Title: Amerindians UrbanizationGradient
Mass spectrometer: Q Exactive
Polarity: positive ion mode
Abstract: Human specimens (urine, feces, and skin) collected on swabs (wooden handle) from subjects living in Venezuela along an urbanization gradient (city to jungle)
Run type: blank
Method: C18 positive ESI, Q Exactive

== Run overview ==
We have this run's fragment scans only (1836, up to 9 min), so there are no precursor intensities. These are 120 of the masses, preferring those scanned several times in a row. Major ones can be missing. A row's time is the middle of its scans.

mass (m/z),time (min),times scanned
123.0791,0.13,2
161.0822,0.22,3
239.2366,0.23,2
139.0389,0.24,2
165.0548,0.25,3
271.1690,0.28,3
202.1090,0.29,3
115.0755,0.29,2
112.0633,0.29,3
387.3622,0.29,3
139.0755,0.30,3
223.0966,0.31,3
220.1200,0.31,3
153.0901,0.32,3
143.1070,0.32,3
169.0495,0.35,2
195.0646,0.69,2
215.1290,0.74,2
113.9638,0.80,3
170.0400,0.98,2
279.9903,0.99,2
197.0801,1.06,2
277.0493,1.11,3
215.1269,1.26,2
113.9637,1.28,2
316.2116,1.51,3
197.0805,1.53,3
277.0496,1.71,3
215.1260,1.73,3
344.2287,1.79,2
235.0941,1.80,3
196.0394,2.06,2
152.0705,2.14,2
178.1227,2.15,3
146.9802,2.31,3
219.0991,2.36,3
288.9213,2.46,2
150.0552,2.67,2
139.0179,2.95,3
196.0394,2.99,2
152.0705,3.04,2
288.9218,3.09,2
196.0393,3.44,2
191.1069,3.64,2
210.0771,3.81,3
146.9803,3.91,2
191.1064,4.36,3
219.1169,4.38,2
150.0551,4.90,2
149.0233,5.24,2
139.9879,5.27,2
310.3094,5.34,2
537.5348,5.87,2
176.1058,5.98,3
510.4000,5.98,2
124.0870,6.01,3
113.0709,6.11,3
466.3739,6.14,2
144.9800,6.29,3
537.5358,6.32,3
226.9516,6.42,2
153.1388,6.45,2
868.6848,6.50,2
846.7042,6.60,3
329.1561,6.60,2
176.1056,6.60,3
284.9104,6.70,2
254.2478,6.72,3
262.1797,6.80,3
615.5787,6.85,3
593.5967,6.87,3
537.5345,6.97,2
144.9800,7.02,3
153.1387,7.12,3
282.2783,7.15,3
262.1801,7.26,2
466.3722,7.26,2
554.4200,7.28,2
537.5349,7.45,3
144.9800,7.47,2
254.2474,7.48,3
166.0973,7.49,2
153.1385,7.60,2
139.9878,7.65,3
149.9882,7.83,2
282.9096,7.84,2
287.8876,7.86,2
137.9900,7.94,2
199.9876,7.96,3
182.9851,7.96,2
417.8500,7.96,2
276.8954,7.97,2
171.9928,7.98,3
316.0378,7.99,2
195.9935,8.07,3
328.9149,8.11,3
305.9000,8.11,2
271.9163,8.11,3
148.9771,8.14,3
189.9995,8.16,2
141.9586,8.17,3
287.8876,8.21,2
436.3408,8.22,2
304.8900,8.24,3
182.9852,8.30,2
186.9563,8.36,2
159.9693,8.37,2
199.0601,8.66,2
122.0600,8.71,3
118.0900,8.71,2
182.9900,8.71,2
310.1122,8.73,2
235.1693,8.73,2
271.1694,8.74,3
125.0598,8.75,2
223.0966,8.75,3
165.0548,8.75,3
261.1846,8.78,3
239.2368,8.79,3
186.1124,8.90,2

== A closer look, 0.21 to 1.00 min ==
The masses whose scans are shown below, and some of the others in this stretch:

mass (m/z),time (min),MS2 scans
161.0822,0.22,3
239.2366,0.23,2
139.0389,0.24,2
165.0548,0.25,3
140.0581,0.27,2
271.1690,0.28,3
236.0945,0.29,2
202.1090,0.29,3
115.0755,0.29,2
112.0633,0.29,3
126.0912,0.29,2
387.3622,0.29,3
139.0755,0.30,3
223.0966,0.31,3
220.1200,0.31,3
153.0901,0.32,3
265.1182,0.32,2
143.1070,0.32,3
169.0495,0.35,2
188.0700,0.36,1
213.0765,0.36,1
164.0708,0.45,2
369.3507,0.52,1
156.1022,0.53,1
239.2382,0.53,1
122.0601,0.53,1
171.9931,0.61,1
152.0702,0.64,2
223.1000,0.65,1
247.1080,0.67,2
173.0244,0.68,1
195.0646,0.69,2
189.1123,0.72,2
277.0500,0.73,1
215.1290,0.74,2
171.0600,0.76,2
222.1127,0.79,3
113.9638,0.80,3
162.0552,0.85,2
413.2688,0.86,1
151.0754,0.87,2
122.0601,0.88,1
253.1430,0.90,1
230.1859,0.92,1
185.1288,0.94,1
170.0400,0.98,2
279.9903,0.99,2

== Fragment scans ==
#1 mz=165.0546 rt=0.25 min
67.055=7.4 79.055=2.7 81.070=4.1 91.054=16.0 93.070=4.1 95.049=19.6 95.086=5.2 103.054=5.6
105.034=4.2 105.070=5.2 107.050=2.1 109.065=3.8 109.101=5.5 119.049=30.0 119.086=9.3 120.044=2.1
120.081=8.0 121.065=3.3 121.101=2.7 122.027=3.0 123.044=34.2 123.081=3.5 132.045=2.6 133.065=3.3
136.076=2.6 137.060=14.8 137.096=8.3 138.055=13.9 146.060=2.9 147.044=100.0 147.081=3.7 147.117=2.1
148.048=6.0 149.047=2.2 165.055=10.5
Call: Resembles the [M+H-H2O]+ spectrum of 3,4-dihydroxyphenylglycol (OCC(O)c1ccc(O)c(O)c1, m/z 153.0546); the precursor differs by +C. 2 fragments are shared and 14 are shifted. That gives C9H9O3+. The link is tentative.
Annotated peaks:
79.055: C6H7+
81.070: C6H9+
91.054: C7H7+
93.070: C7H9+
95.049: C6H7O+
105.034: C7H5O+
107.050: C7H7O+
109.065: C7H9O+
119.049: C8H7O+
123.044: C7H7O2+
137.060: C8H9O2+
147.044: C9H7O2+
165.055: precursor

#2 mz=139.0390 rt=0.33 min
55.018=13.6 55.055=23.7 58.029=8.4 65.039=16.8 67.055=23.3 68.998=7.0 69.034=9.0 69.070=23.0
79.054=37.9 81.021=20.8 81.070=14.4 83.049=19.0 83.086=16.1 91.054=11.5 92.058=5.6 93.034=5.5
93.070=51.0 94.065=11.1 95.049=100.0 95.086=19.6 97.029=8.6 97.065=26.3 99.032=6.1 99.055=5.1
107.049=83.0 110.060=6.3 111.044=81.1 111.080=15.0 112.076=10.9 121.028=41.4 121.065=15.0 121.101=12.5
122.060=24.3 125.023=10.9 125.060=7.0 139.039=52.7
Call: Composition C7H7O3+; not identified further.
Annotated peaks:
55.018: C3H3O+
55.055: C4H7+
65.039: C5H5+
67.055: C5H7+
68.998: C3HO2+
69.034: C4H5O+
83.049: C5H7O+
93.034: C6H5O+
95.049: C6H7O+
97.029: C5H5O2+
111.044: C6H7O2+
121.028: C7H5O2+
125.023: C6H5O3+
139.039: precursor

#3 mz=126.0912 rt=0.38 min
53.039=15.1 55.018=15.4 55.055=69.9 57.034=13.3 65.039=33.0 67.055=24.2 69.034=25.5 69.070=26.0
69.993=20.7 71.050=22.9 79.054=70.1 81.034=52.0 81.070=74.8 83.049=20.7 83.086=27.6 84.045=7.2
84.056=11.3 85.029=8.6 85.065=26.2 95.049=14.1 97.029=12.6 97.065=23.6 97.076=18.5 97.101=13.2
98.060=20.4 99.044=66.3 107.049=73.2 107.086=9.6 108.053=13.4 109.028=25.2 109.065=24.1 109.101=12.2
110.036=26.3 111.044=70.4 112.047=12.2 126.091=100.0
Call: Composition C7H12NO+; not identified further. May be an in-source fragment.
Annotated peaks:
53.039: C4H5+
55.018: C3H3O+
55.055: C4H7+
57.034: C3H5O+
65.039: C5H5+
67.055: C5H7+
69.034: C4H5O+
69.070: C5H9+
71.050: C4H7O+
79.054: C6H7+
81.034: C5H5O+
81.070: C6H9+
83.049: C5H7O+
83.086: C6H11+
84.045: C4H6NO+
85.065: C5H9O+
95.049: C6H7O+
97.065: C6H9O+
98.060: C5H8NO+
109.065: C7H9O+
126.091: precursor

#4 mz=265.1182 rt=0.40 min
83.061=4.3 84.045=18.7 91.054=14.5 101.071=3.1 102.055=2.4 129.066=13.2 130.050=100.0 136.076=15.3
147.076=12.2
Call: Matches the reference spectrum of Phenylacetylglutamine. Formula C13H16N2O4, ion [M+H]+, structure NC(=O)CCC(NC(=O)Cc1ccccc1)C(=O)O.
Annotated peaks:
83.061: C4H7N2+
84.045: C4H6NO+
91.054: C7H7+ benzyl/tropylium
101.071: C4H9N2O+
102.055: C4H8NO2+
129.066: C5H9N2O2+
130.050: C5H8NO3+ (piece *C(CCC(N)=O)C(=O)O)
136.076: C8H10NO+ (piece *NC(=O)Cc1ccccc1)
147.076: C5H11N2O3+ (piece *NC(CCC(N)=O)C(=O)O)

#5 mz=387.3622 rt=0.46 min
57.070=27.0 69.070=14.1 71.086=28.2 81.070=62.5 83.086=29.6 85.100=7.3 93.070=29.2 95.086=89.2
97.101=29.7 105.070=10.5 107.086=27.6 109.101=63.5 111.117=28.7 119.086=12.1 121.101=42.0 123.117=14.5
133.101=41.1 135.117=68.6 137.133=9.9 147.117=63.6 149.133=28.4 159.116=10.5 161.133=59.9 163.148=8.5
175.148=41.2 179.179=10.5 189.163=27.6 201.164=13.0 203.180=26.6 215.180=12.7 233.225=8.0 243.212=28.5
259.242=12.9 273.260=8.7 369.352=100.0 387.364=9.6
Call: Likely formula C27H46O ([M+H]+, ion C27H47O+). Likely class: Steroids and steroid derivatives.
Ranked candidates for C27H46O [M+H]+:
Cholestan-3-One, CC(C)CCCC(C)C1CCC2C3CCC4CC(=O)CCC4(C)C3CCC12C (17%)
CC(C)CCCC(C)C1CCC2C3CCC4CC(O)CCC45CC35CCC12C (5%)
not listed (78%)
Annotated peaks:
57.070: C4H9+
69.070: C5H9+
71.086: C5H11+
81.070: C6H9+
83.086: C6H11+
85.100: C6H13+
93.070: C7H9+
95.086: C7H11+
97.101: C7H13+
105.070: C8H9+
107.086: C8H11+
109.101: C8H13+
111.117: C8H15+
119.086: C9H11+
121.101: C9H13+
123.117: C9H15+
133.101: C10H13+
135.117: C10H15+
137.133: C10H17+
147.117: C11H15+
149.133: C11H17+
159.116: C12H15+
161.133: C12H17+
163.148: C12H19+
175.148: C13H19+
179.179: C13H23+
189.163: C14H21+
201.164: C15H21+
203.180: C15H23+
215.180: C16H23+
243.212: C18H27+
259.242: C19H31+
369.352: C27H45+
387.364: precursor

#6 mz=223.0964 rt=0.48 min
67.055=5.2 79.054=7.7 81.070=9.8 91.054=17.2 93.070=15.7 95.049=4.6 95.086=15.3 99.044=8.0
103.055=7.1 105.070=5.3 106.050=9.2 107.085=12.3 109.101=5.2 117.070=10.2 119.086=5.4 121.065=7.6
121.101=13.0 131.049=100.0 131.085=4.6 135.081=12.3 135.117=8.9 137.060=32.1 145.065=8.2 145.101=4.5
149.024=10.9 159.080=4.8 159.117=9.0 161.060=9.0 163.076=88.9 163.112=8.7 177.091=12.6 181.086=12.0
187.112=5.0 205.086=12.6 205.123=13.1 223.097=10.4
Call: Composition C12H15O4+; not identified further.
Annotated peaks:
67.055: C5H7+
79.054: C6H7+
81.070: C6H9+
91.054: C7H7+
93.070: C7H9+
95.049: C6H7O+
95.086: C7H11+
99.044: C5H7O2+
103.055: C8H7+
105.070: C8H9+
107.085: C8H11+
109.101: C8H13+
117.070: C9H9+
119.086: C9H11+
121.065: C8H9O+
121.101: C9H13+
131.049: C9H7O+
131.085: C10H11+
135.081: C9H11O+
135.117: C10H15+
137.060: C8H9O2+
145.065: C10H9O+
145.101: C11H13+
149.024: C8H5O3+
159.080: C11H11O+
161.060: C10H9O2+
163.076: C10H11O2+
177.091: C11H13O2+
181.086: C10H13O3+
205.086: C12H13O3+
223.097: precursor

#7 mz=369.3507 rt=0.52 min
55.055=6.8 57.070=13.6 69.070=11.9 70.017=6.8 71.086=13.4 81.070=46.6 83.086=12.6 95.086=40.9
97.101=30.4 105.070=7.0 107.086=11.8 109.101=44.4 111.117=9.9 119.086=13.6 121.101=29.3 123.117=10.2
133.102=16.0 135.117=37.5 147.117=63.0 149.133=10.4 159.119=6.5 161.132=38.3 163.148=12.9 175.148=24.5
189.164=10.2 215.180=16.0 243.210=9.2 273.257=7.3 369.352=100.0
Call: Composition C27H45+; not identified further.
Annotated peaks:
55.055: C4H7+
57.070: C4H9+
69.070: C5H9+
71.086: C5H11+
81.070: C6H9+
83.086: C6H11+
95.086: C7H11+
97.101: C7H13+
105.070: C8H9+
107.086: C8H11+
109.101: C8H13+
111.117: C8H15+
119.086: C9H11+
121.101: C9H13+
123.117: C9H15+
133.102: C10H13+
135.117: C10H15+
147.117: C11H15+
149.133: C11H17+
161.132: C12H17+
163.148: C12H19+
175.148: C13H19+
189.164: C14H21+
215.180: C16H23+
243.210: C18H27+
273.257: C20H33+
369.352: precursor

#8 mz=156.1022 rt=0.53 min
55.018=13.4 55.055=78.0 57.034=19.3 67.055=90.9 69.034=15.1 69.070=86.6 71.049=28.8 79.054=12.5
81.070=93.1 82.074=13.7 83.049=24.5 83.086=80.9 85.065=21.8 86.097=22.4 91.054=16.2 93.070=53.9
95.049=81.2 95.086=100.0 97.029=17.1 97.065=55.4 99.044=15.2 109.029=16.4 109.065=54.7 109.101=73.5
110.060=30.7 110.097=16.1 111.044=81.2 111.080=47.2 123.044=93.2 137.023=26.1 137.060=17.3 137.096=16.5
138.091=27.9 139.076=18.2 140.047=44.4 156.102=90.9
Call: Composition C8H14NO2+; not identified further.
Annotated peaks:
55.018: C3H3O+
55.055: C4H7+
57.034: C3H5O+
67.055: C5H7+
69.034: C4H5O+
69.070: C5H9+
71.049: C4H7O+
79.054: C6H7+
81.070: C6H9+
83.049: C5H7O+
83.086: C6H11+
85.065: C5H9O+
86.097: C5H12N+
91.054: C7H7+
93.070: C7H9+
95.049: C6H7O+
95.086: C7H11+
97.029: C5H5O2+
97.065: C6H9O+
99.044: C5H7O2+
109.065: C7H9O+
110.060: C6H8NO+
110.097: C7H12N+
111.044: C6H7O2+
111.080: C7H11O+
138.091: C8H12NO+
139.076: C8H11O2+
156.102: precursor

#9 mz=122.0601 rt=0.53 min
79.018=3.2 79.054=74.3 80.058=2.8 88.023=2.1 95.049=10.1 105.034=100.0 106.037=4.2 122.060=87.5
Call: Composition C7H8NO+; not identified further.
Annotated peaks:
79.054: C6H7+
95.049: C6H7O+
105.034: C7H5O+
122.060: precursor

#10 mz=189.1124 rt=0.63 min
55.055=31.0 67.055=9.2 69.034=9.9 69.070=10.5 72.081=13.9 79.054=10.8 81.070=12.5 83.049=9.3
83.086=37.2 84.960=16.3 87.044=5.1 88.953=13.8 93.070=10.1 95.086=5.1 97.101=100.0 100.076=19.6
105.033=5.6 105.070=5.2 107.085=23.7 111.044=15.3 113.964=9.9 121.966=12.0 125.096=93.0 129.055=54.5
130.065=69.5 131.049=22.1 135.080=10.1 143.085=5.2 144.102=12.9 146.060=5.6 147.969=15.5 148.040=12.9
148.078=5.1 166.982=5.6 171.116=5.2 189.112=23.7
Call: Likely formula C9H16O4 ([M+H]+, ion C9H17O4+).
Annotated peaks:
55.055: C4H7+
67.055: C5H7+
69.034: C4H5O+
69.070: C5H9+
79.054: C6H7+
81.070: C6H9+
83.049: C5H7O+
83.086: C6H11+
87.044: C4H7O2+
93.070: C7H9+
95.086: C7H11+
97.101: C7H13+
105.033: C7H5O+
105.070: C8H9+
107.085: C8H11+
111.044: C6H7O2+
125.096: C8H13O+
129.055: C6H9O3+
135.080: C9H11O+
189.112: precursor

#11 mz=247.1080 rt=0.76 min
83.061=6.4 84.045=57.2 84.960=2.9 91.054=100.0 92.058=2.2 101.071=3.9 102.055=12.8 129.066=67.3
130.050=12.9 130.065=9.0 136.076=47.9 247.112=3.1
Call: [M+H]+, C13H14N2O3, O=C1CCC(NC(=O)Cc2ccccc2)C(=O)N1, Antineoplaston A10 [level 2].
Annotated peaks:
83.061: C4H7N2+
84.045: C4H6NO+
91.054: C7H7+ benzyl/tropylium
101.071: C4H9N2O+
129.066: C5H9N2O2+ (piece *NC1CCC(=O)NC1=O)
136.076: C8H10NO+ (piece *NC(=O)Cc1ccccc1)

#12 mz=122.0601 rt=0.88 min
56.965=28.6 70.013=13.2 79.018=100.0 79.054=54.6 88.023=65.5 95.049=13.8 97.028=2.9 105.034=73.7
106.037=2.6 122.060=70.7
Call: Composition C7H8NO+; not identified further.
Annotated peaks:
79.018: C5H3O+
79.054: C6H7+
95.049: C6H7O+
105.034: C7H5O+
122.060: precursor

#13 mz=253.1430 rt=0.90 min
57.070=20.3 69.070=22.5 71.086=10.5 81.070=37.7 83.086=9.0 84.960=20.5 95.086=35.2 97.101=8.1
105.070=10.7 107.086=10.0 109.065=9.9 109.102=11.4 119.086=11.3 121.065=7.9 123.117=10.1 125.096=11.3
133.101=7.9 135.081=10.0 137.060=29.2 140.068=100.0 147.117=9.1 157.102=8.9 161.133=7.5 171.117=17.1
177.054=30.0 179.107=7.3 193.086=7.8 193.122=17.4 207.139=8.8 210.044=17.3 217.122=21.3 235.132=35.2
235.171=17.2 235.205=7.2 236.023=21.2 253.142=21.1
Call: Composition C14H21O4+; not identified further.
Annotated peaks:
57.070: C4H9+
69.070: C5H9+
71.086: C5H11+
81.070: C6H9+
83.086: C6H11+
95.086: C7H11+
97.101: C7H13+
105.070: C8H9+
107.086: C8H11+
109.065: C7H9O+
109.102: C8H13+
119.086: C9H11+
121.065: C8H9O+
123.117: C9H15+
125.096: C8H13O+
133.101: C10H13+
135.081: C9H11O+
137.060: C8H9O2+
147.117: C11H15+
157.102: C12H13+
161.133: C12H17+
171.117: C13H15+
179.107: C11H15O2+
193.086: C11H13O3+
193.122: C12H17O2+
217.122: C14H17O2+
235.132: C14H19O3+
253.142: precursor

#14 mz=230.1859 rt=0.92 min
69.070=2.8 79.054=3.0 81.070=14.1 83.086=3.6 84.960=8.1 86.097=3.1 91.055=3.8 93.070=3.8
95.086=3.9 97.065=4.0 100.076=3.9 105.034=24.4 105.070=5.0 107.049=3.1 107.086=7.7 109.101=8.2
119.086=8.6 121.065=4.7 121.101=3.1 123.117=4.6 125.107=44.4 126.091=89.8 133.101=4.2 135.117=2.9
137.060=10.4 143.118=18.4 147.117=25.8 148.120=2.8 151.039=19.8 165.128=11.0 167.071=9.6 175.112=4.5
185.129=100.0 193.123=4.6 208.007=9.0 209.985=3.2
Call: Composition C11H24N3O2+; not identified further. This scan alone may not settle the call.
Annotated peaks:
81.070: C6H9+
97.065: C6H9O+
105.034: C7H5O+
105.070: C8H9+
107.086: C8H11+
109.101: C8H13+
119.086: C9H11+
121.065: C8H9O+
123.117: C9H15+
125.107: C7H13N2+
126.091: C7H12NO+
133.101: C10H13+
143.118: C7H15N2O+
185.129: C9H17N2O2+

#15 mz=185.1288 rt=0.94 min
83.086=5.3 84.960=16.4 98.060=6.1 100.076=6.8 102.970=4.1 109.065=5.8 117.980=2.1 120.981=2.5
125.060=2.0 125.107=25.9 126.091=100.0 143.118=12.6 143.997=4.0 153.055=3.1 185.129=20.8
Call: Likely formula C9H16N2O2 ([M+H]+, ion C9H17N2O2+).
Ranked candidates for C9H16N2O2 [M+H]+:
N-[3-(2-oxopyrrolidin-1-yl)propyl]acetamide, CC(=O)NCCCN1CCCC1=O (51%)
not listed (49%)
Annotated peaks:
83.086: C6H11+
98.060: C5H8NO+
100.076: C5H10NO+
109.065: C7H9O+
125.107: C7H13N2+
126.091: C7H12NO+
143.118: C7H15N2O+
185.129: precursor

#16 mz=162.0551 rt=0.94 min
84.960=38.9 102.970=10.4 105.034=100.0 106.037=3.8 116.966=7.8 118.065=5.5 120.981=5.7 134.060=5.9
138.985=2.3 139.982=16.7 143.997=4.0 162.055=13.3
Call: Ion formula probably C9H8NO2+.
Annotated peaks:
105.034: C7H5O+
118.065: C8H8N+
134.060: C8H8NO+
162.055: precursor

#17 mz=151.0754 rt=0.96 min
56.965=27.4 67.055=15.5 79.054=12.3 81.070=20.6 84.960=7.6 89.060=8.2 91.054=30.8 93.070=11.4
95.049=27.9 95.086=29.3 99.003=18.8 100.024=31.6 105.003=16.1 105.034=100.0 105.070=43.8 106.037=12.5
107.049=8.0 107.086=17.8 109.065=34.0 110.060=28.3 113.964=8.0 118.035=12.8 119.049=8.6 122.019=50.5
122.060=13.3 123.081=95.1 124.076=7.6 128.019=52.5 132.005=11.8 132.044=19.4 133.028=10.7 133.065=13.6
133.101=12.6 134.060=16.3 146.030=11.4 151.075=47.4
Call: Composition C9H11O2+; not identified further. May be an in-source fragment.
Annotated peaks:
67.055: C5H7+
79.054: C6H7+
81.070: C6H9+
91.054: C7H7+
93.070: C7H9+
95.049: C6H7O+
95.086: C7H11+
105.034: C7H5O+
105.070: C8H9+
107.049: C7H7O+
107.086: C8H11+
109.065: C7H9O+
119.049: C8H7O+
123.081: C8H11O+
133.065: C9H9O+
151.075: precursor

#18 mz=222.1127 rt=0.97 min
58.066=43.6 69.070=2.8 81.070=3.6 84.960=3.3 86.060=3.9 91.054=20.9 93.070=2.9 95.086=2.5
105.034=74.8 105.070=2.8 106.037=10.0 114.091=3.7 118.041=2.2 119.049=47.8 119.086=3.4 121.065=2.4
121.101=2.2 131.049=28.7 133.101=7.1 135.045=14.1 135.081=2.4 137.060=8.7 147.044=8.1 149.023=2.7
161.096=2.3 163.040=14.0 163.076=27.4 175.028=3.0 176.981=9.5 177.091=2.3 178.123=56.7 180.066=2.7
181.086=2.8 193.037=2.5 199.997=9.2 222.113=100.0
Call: Likely formula C12H16NO3 ([M]+, ion C12H16NO3+).
Ranked candidates for C12H16NO3 [M]+:
C[N+](C)(C)C(C(=O)O)C(=O)c1ccccc1 (in silico) (17%)
not listed (83%)
Annotated peaks:
58.066: C3H8N+
81.070: C6H9+
86.060: C4H8NO+
91.054: C7H7+
105.034: C7H5O+
114.091: C6H12NO+
119.049: C8H7O+
119.086: C9H11+
131.049: C9H7O+
133.101: C10H13+
135.045: C8H7O2+
137.060: C8H9O2+
147.044: C9H7O2+
163.040: C9H7O3+
163.076: C10H11O2+
178.123: C11H16NO+
222.113: precursor

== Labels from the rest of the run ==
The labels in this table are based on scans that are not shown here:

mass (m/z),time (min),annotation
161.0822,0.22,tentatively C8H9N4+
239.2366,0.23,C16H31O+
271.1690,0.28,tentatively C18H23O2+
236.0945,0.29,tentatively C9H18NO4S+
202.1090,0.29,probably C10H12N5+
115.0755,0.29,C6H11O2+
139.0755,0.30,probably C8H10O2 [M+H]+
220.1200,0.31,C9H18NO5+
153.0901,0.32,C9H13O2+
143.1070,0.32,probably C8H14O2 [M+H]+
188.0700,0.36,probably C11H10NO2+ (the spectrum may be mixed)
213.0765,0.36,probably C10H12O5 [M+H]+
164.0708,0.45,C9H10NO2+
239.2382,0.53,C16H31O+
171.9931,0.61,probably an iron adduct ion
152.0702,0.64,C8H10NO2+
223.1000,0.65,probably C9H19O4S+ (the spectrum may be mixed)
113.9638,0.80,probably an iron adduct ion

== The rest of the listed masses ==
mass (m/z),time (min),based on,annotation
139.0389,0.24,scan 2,C7H7O3+
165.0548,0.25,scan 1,C9H9O3+
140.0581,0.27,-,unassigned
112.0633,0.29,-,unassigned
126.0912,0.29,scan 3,C7H12NO+
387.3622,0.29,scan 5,probably C27H46O [M+H]+
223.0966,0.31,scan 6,C12H15O4+
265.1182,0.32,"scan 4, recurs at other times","putatively Phenylacetylglutamine, C13H16N2O4 [M+H]+ (perhaps background, or a peak's tail)"
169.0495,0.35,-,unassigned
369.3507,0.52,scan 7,C27H45+
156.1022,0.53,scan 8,C8H14NO2+
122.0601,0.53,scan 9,C7H8NO+
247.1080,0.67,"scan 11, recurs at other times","putatively Antineoplaston A10, C13H14N2O3 [M+H]+ (perhaps background, or a peak's tail)"
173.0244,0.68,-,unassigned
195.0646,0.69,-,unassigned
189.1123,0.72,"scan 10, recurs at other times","probably C9H16O4 [M+H]+ (perhaps background, or a peak's tail)"
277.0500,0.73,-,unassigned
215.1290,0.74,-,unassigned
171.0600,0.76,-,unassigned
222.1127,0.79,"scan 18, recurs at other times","probably C12H16NO3 [M]+ (perhaps background, or a peak's tail)"
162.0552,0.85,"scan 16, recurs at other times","tentatively C9H8NO2+ (perhaps background, or a peak's tail)"
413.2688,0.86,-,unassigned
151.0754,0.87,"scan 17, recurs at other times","C9H11O2+ (perhaps background, or a peak's tail)"
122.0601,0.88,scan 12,C7H8NO+
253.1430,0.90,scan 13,C14H21O4+
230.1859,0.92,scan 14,probably C11H24N3O2+
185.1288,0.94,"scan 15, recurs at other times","probably C9H16N2O2 [M+H]+ (perhaps background, or a peak's tail)"
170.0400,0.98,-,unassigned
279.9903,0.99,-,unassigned